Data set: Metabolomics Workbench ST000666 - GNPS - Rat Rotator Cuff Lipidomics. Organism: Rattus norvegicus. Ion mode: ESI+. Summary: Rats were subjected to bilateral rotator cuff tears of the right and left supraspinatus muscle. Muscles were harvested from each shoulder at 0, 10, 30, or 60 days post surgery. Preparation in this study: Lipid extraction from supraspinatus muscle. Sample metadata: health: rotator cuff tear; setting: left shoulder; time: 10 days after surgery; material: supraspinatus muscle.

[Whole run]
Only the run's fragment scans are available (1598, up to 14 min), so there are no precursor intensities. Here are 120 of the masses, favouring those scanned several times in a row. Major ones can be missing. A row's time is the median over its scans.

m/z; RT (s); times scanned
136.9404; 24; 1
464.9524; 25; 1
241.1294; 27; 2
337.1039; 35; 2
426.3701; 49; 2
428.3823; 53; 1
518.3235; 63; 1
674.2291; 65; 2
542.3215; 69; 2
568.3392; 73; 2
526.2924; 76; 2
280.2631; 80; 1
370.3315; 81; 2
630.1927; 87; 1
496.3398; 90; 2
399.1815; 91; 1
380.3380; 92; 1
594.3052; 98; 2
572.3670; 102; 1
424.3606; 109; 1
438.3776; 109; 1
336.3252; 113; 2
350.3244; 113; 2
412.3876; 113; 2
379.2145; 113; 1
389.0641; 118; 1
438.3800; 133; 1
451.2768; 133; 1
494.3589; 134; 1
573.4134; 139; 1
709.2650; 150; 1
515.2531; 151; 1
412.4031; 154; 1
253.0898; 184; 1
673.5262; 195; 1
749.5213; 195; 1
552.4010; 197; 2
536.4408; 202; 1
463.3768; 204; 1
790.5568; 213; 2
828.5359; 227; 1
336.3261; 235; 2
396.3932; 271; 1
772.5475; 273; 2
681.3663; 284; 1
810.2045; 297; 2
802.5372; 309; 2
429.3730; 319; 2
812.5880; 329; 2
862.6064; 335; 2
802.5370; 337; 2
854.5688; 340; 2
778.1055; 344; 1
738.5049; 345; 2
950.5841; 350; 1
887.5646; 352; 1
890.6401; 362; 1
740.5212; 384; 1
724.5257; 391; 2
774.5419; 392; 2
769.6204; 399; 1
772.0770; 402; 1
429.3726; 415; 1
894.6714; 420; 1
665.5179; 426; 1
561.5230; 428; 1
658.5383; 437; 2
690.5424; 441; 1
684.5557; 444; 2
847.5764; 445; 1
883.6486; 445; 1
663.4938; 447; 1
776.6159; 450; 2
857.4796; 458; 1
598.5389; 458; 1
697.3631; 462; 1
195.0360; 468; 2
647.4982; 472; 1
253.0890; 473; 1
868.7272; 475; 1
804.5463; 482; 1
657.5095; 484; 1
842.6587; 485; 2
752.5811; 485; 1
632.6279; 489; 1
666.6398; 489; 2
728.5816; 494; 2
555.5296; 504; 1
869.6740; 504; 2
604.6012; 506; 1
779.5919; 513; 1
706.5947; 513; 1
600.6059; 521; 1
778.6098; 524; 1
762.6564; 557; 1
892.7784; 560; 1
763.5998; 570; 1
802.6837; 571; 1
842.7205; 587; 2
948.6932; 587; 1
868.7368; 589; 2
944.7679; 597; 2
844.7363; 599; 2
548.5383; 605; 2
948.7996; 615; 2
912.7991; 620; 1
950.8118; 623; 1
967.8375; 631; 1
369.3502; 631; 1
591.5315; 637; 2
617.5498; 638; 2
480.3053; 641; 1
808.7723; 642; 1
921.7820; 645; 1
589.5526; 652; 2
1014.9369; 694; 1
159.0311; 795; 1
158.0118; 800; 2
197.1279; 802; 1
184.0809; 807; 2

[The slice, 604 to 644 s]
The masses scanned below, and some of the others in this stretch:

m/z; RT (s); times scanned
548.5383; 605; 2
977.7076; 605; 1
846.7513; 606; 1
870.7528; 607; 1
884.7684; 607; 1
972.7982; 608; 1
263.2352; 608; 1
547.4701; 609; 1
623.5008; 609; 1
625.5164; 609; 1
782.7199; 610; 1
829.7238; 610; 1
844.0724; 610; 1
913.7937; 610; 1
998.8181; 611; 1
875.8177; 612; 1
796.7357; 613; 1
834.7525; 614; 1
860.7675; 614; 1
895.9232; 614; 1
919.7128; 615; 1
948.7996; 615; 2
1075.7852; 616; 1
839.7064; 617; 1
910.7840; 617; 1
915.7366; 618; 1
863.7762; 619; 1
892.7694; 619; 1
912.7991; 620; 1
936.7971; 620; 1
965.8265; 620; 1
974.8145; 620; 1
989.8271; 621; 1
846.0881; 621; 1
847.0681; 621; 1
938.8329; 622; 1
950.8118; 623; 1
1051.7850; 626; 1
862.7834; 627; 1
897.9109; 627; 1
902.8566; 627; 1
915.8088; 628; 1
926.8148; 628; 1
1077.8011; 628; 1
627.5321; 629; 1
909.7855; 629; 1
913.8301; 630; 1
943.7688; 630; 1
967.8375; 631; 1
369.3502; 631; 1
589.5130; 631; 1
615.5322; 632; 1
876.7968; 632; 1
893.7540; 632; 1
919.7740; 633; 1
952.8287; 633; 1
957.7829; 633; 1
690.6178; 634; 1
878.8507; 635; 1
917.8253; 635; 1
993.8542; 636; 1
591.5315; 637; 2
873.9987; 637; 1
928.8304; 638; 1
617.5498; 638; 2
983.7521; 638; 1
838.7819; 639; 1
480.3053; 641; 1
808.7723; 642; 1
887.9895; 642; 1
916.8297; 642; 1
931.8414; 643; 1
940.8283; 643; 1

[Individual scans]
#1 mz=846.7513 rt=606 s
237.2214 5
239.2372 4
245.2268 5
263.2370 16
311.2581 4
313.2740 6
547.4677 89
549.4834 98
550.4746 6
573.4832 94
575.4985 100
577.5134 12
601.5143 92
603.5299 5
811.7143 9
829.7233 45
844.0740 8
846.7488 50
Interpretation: triacylglycerol; TG 50:3; C53H96O6; [M+NH4]+.
Fragment ions: 237.2214 C16H29O+; 245.2268 C18H29+; 263.2370 C18H31O+; 313.2740 C19H37O3+; 811.7143 C53H95O5+ loss of H2O + NH3; 846.7488 C53H100NO6+ (precursor)

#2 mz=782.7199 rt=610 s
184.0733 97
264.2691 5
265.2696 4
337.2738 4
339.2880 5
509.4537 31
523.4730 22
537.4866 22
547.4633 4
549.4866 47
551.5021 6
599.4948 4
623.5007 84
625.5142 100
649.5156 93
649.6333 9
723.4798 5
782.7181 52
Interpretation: Lipid: TG 45:0 (C48H92O6, [M+NH4]+).
Fragment ions: 264.2691 C18H34N+; 337.2738 C21H37O3+; 339.2880 C21H39O3+; 523.4730 C33H63O4+; 537.4866 C34H65O4+; 551.5021 C35H67O4+; 782.7181 C48H96NO6+ (precursor)

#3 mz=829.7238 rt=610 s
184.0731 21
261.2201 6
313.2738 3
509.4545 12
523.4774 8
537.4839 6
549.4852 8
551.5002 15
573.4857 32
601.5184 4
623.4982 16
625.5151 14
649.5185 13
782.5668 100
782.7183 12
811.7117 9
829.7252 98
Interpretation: Elutes with scan 1, and together they fit one molecule, C53H96O6, as [M+NH4]+ there and [M+H]+ here. So this ion is probably C53H97O6+.

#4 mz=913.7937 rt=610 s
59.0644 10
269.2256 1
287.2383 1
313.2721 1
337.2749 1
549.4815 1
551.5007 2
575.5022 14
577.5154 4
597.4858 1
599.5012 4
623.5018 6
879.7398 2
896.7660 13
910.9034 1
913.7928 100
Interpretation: Best ion formula, uncertain: C57H105N2O6+. (p = 0.56).
Fragment ions: 337.2749 C21H37O3+; 549.4815 C30H65N2O6+; 551.5007 C35H67O4+; 577.5154 C32H69N2O6+; 623.5018 C36H67N2O6+; 896.7660 C57H102NO6+ loss of NH3; 913.7928 C57H105N2O6+ (precursor)

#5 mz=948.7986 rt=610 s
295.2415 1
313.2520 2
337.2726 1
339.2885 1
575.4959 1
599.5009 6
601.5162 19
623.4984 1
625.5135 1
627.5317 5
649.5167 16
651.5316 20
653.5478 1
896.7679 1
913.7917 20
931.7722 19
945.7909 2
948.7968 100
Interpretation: Ion formula C61H106NO6+; adduct and structure open. (p = 0.99). Likely class: Glycerolipids.
Fragment ions: 295.2415 C22H31+; 313.2520 C22H33O+; 337.2726 C21H37O3+; 339.2885 C21H39O3+; 599.5009 C39H67O4+; 601.5162 C39H69O4+; 627.5317 C41H71O4+; 649.5167 C43H69O4+; 651.5316 C43H71O4+; 653.5478 C43H73O4+; 896.7679 C57H102NO6+ loss of C4H4; 913.7917 C61H103NO4+•; 931.7722 C61H103O6+ loss of NH3; 948.7968 C61H106NO6+ (precursor)

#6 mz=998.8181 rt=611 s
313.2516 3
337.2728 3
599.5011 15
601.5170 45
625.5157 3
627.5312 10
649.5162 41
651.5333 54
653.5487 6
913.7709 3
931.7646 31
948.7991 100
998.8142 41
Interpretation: Best ion formula, uncertain: C65H108NO6+. A better scan would help confirm this. (p = 0.66).
Fragment ions: 599.5011 C39H67O4+; 601.5170 C39H69O4+; 649.5162 C43H69O4+; 651.5333 C43H71O4+; 653.5487 C43H73O4+; 931.7646 C60H101NO6+•; 948.7991 C61H106NO6+ loss of C4H2; 998.8142 C65H108NO6+ (precursor)

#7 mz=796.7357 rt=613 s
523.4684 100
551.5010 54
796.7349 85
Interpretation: Ion formula C49H98NO6+; adduct and structure open. A better scan would help confirm this.

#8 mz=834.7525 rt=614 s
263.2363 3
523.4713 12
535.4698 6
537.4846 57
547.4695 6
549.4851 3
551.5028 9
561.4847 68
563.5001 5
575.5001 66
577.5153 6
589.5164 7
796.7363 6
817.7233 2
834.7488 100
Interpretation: [M+NH4]+ of TG 49:2, C52H96O6 (rule-based lipid annotation). Sum composition; the individual chains are not resolved.
Fragment ions: 263.2363 C18H31O+; 523.4713 C33H63O4+; 535.4698 C34H63O4+; 547.4695 C35H63O4+; 551.5028 C35H67O4+; 589.5164 C38H69O4+; 796.7363 C49H98NO6+ loss of C3H2; 834.7488 C52H100NO6+ (precursor)

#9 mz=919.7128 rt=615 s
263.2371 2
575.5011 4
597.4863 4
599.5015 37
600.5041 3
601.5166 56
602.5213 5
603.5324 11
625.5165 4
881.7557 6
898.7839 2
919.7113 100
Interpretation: Best ion formula, uncertain: C57H100KO6+.
Fragment ions: 575.5011 C37H67O4+; 599.5015 C39H67O4+; 601.5166 C39H69O4+; 603.5324 C39H71O4+; 919.7113 C57H100KO6+ (precursor)

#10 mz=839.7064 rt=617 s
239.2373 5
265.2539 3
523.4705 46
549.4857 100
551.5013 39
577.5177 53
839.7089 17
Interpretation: Comes out with scan 8, and together they fit one molecule, C52H96O6, as [M+NH4]+ there and [M+Na]+ here. So this ion is probably C52H96NaO6+.
Fragment ions: 239.2373 C16H31O+; 839.7089 C52H96NaO6+ (precursor)

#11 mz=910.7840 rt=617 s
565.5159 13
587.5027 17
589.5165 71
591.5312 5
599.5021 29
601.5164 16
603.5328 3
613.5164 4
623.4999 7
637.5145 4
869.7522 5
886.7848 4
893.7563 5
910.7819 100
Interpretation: Lipid: TG 55:6 (C58H100O6, [M+NH4]+). Only the total of carbons and double bonds is known.
Fragment ions: 587.5027 C38H67O4+; 589.5165 C38H69O4+; 599.5021 C39H67O4+; 601.5164 C39H69O4+; 603.5328 C39H71O4+; 613.5164 C40H69O4+; 893.7563 C58H101O6+ loss of NH3; 910.7819 C58H104NO6+ (precursor)

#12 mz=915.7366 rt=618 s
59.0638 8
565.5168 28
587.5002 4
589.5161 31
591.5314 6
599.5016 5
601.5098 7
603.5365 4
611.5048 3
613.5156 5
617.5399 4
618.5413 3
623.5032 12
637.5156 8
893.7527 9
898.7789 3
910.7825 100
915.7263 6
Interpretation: Appears at about the same time as scan 11, and together they fit one molecule, C58H100O6, as [M+NH4]+ there and [M+Na]+ here. That would make the ion C58H100NaO6+.

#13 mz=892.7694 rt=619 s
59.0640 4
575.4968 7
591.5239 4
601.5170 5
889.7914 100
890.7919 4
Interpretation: Best ion formula, uncertain: C58H102NO5+. This ion alone may not settle the call.

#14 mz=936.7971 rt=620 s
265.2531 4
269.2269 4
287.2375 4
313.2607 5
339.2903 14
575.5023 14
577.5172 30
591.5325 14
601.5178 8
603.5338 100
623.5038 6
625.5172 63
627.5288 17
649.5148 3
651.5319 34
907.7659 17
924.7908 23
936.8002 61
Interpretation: [M+NH4]+ of TG 57:7, C60H102O6 (rule-based lipid annotation).
Fragment ions: 265.2531 C18H33O+; 339.2903 C21H39O3+; 575.5023 C37H67O4+; 577.5172 C37H69O4+; 591.5325 C38H71O4+; 601.5178 C39H69O4+; 603.5338 C39H71O4+; 623.5038 C41H67O4+; 625.5172 C41H69O4+; 651.5319 C43H71O4+; 907.7659 C58H101NO6+•; 936.8002 C60H106NO6+ (precursor)

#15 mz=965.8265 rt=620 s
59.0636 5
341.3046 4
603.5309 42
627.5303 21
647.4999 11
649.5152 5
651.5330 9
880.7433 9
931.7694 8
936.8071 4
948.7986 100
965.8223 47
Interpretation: Best ion formula, uncertain: C61H109N2O6+. (p = 0.56).
Fragment ions: 603.5309 C34H71N2O6+; 627.5303 C36H71N2O6+; 647.4999 C38H67N2O6+; 649.5152 C38H69N2O6+; 948.7986 C61H106NO6+ loss of NH3; 965.8223 C61H109N2O6+ (precursor)

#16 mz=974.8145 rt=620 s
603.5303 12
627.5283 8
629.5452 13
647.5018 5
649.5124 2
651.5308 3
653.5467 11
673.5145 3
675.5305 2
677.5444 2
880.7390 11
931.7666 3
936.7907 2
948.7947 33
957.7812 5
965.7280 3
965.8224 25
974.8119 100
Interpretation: Ion formula C63H108NO6+; adduct and structure open. A better scan would help confirm this.

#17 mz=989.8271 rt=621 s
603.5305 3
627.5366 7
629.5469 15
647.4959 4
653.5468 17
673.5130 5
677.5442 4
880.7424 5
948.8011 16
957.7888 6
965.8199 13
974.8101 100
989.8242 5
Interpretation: Ion formula C63H109N2O6+; adduct and structure open. This ion alone may not settle the call. (p = 0.90).
Fragment ions: 627.5366 C41H71O4+; 629.5469 C36H73N2O6+; 653.5468 C38H73N2O6+; 673.5130 C40H69N2O6+; 677.5442 C40H73N2O6+; 880.7424 C56H98NO6+ loss of C7H11N; 948.8011 C61H106NO6+ loss of C2H3N; 974.8101 C62H106N2O6+•; 989.8242 C63H109N2O6+ (precursor)

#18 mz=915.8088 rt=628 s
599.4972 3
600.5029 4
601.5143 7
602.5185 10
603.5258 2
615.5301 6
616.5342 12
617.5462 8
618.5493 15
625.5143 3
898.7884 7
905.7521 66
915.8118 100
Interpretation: Best ion formula, uncertain: C57H107N2O6+. This ion alone may not settle the call.

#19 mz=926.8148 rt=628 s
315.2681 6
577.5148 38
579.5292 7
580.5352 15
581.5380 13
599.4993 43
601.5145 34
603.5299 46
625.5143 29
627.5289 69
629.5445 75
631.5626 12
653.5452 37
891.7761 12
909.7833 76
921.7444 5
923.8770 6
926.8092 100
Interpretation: Precursor ion composition C59H108NO6+; no structure assigned.
Fragment ions: 315.2681 C22H35O+; 891.7761 C59H103O5+ loss of H2O + NH3; 926.8092 C59H108NO6+ (precursor)

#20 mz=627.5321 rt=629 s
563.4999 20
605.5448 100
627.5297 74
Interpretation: Likely inorganic or metal-containing ion. (p = 0.65)

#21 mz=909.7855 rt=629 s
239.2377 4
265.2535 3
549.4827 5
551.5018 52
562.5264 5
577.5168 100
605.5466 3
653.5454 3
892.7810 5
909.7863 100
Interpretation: Best ion formula, uncertain: C59H105O6+.
Fragment ions: 239.2377 C16H31O+; 551.5018 C35H67O4+; 577.5168 C37H69O4+; 909.7863 C59H105O6+ (precursor)

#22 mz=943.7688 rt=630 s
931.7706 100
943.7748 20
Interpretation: Likely formula C60H104O6 ([M+Na]+, ion C60H104NaO6+). (p = 0.85) Likely class: Glycerolipids.

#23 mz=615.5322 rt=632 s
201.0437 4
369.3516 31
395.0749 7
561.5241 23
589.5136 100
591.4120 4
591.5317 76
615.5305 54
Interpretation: Likely inorganic or metal-containing ion. (p = 0.80)

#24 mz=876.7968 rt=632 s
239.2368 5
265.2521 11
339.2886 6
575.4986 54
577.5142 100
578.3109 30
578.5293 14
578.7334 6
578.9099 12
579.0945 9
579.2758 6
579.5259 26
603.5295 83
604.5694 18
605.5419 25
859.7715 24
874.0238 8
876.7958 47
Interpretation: Best ion formula, uncertain: C55H106NO6+. This ion alone may not settle the call.

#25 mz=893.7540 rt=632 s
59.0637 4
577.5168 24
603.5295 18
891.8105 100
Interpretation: Ion formula C56H102NaO6+; adduct and structure open. This ion alone may not settle the call.

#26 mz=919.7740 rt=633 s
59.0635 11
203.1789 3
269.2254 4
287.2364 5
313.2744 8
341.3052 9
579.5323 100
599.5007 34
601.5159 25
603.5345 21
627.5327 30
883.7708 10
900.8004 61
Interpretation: Best ion formula, uncertain: C58H104NaO6+.
Fragment ions: 287.2364 C20H31O+; 313.2744 C19H37O3+; 341.3052 C21H41O3+; 601.5159 C37H70NaO4+

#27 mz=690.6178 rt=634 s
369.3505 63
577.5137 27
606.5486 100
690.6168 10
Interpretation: cholesteryl ester; CE 20:4; C47H76O2; [M+NH4]+.
Fragment ions: 369.3505 C27H45+; 690.6168 C47H80NO2+ (precursor)

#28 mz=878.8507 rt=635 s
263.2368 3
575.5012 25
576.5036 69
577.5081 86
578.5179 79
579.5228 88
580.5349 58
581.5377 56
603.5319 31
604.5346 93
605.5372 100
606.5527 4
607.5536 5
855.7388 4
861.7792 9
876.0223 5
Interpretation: Best ion formula, uncertain: C56H112NO5+. Much of the strong signal is not assigned to this ion.

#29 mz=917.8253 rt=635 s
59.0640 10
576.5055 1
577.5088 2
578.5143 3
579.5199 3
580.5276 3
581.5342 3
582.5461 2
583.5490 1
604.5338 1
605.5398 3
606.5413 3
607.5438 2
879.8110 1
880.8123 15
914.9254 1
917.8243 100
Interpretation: Best ion formula, uncertain: C57H109N2O6+. This ion alone may not settle the call.

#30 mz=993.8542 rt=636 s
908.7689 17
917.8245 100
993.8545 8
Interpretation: Best ion formula, uncertain: C63H113N2O6+. This ion alone may not settle the call. (p = 0.83).
Fragment ions: 908.7689 C58H102NO6+ loss of C5H11N; 917.8245 C57H109N2O6+ loss of C6H4; 993.8545 C63H113N2O6+ (precursor)

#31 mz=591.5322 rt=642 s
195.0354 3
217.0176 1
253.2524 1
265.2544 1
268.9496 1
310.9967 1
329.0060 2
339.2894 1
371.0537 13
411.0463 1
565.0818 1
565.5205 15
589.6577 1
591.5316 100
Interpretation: Best ion formula, uncertain: C38H71O4+. A better scan would help confirm this.

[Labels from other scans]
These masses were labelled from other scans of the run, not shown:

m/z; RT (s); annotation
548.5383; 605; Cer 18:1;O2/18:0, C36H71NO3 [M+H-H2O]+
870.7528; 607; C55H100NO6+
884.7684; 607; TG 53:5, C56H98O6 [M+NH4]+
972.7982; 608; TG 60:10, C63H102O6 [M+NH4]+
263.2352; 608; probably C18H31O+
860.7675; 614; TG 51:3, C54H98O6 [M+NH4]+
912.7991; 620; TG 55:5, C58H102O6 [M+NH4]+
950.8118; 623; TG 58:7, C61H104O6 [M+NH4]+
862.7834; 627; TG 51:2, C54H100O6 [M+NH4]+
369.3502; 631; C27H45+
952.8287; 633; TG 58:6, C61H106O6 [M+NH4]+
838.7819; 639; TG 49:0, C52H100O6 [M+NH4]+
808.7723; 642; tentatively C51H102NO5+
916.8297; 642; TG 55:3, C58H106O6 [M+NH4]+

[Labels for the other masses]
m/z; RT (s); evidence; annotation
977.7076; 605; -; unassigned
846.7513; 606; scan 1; TG 50:3, C53H96O6 [M+NH4]+
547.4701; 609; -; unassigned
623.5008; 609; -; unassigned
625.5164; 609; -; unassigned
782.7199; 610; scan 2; TG 45:0, C48H92O6 [M+NH4]+
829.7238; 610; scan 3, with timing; probably [M+H]+ of the molecule that gives 846.7513 (TG 50:3)
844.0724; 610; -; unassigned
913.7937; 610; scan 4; tentatively C57H105N2O6+
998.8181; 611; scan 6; tentatively C65H108NO6+
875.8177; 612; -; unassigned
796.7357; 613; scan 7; probably C49H98NO6+
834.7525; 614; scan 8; TG 49:2, C52H96O6 [M+NH4]+
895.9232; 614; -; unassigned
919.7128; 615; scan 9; tentatively C57H100KO6+
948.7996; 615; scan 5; C61H106NO6+
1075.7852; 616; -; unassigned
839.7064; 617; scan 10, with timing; probably [M+Na]+ of the molecule that gives 834.7525 (TG 49:2)
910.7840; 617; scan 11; TG 55:6, C58H100O6 [M+NH4]+
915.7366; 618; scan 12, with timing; probably [M+Na]+ of the molecule that gives 910.7840 (TG 55:6)
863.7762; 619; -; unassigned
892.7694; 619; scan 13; tentatively C58H102NO5+
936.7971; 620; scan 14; TG 57:7, C60H102O6 [M+NH4]+
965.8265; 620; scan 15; tentatively C61H109N2O6+
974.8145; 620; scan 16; probably C63H108NO6+
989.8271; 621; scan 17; probably C63H109N2O6+
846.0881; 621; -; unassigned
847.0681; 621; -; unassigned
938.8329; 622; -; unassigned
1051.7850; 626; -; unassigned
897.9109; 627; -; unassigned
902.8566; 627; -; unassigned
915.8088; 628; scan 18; tentatively C57H107N2O6+
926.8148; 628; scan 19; C59H108NO6+
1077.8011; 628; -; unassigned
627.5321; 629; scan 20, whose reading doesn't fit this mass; unassigned
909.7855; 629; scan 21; tentatively C59H105O6+
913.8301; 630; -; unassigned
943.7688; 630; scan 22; probably C60H104O6 [M+Na]+
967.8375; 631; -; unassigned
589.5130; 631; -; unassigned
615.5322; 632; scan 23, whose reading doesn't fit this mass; unassigned
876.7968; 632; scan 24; tentatively C55H106NO6+
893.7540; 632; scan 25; probably C56H102NaO6+
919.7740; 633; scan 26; tentatively C58H104NaO6+
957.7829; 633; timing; probably [M+Na]+ of the molecule that gives 952.8287 (TG 58:6)
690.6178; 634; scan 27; CE 20:4, C47H76O2 [M+NH4]+
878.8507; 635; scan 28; tentatively C56H112NO5+ (the spectrum may be mixed)
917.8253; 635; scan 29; tentatively C57H109N2O6+
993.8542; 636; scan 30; tentatively C63H113N2O6+
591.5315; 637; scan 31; tentatively C38H71O4+
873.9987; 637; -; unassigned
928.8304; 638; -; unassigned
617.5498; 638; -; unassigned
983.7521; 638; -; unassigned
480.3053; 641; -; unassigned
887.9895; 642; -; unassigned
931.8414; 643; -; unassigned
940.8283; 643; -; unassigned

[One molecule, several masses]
- At 606 s, 2 masses probably come from one molecule, TG 50:3 (C53H96O6): 846.7513 [M+NH4]+ and 829.7238 [M+H]+.
- At 614 s, 2 masses probably come from one molecule, TG 49:2 (C52H96O6): 834.7525 [M+NH4]+ and 839.7064 [M+Na]+.
- At 617 s, 2 masses probably come from one molecule, TG 55:6 (C58H100O6): 910.7840 [M+NH4]+ and 915.7366 [M+Na]+.
- At 633 s, 2 masses probably come from one molecule, TG 58:6 (C61H106O6): 952.8287 [M+NH4]+ and 957.7829 [M+Na]+.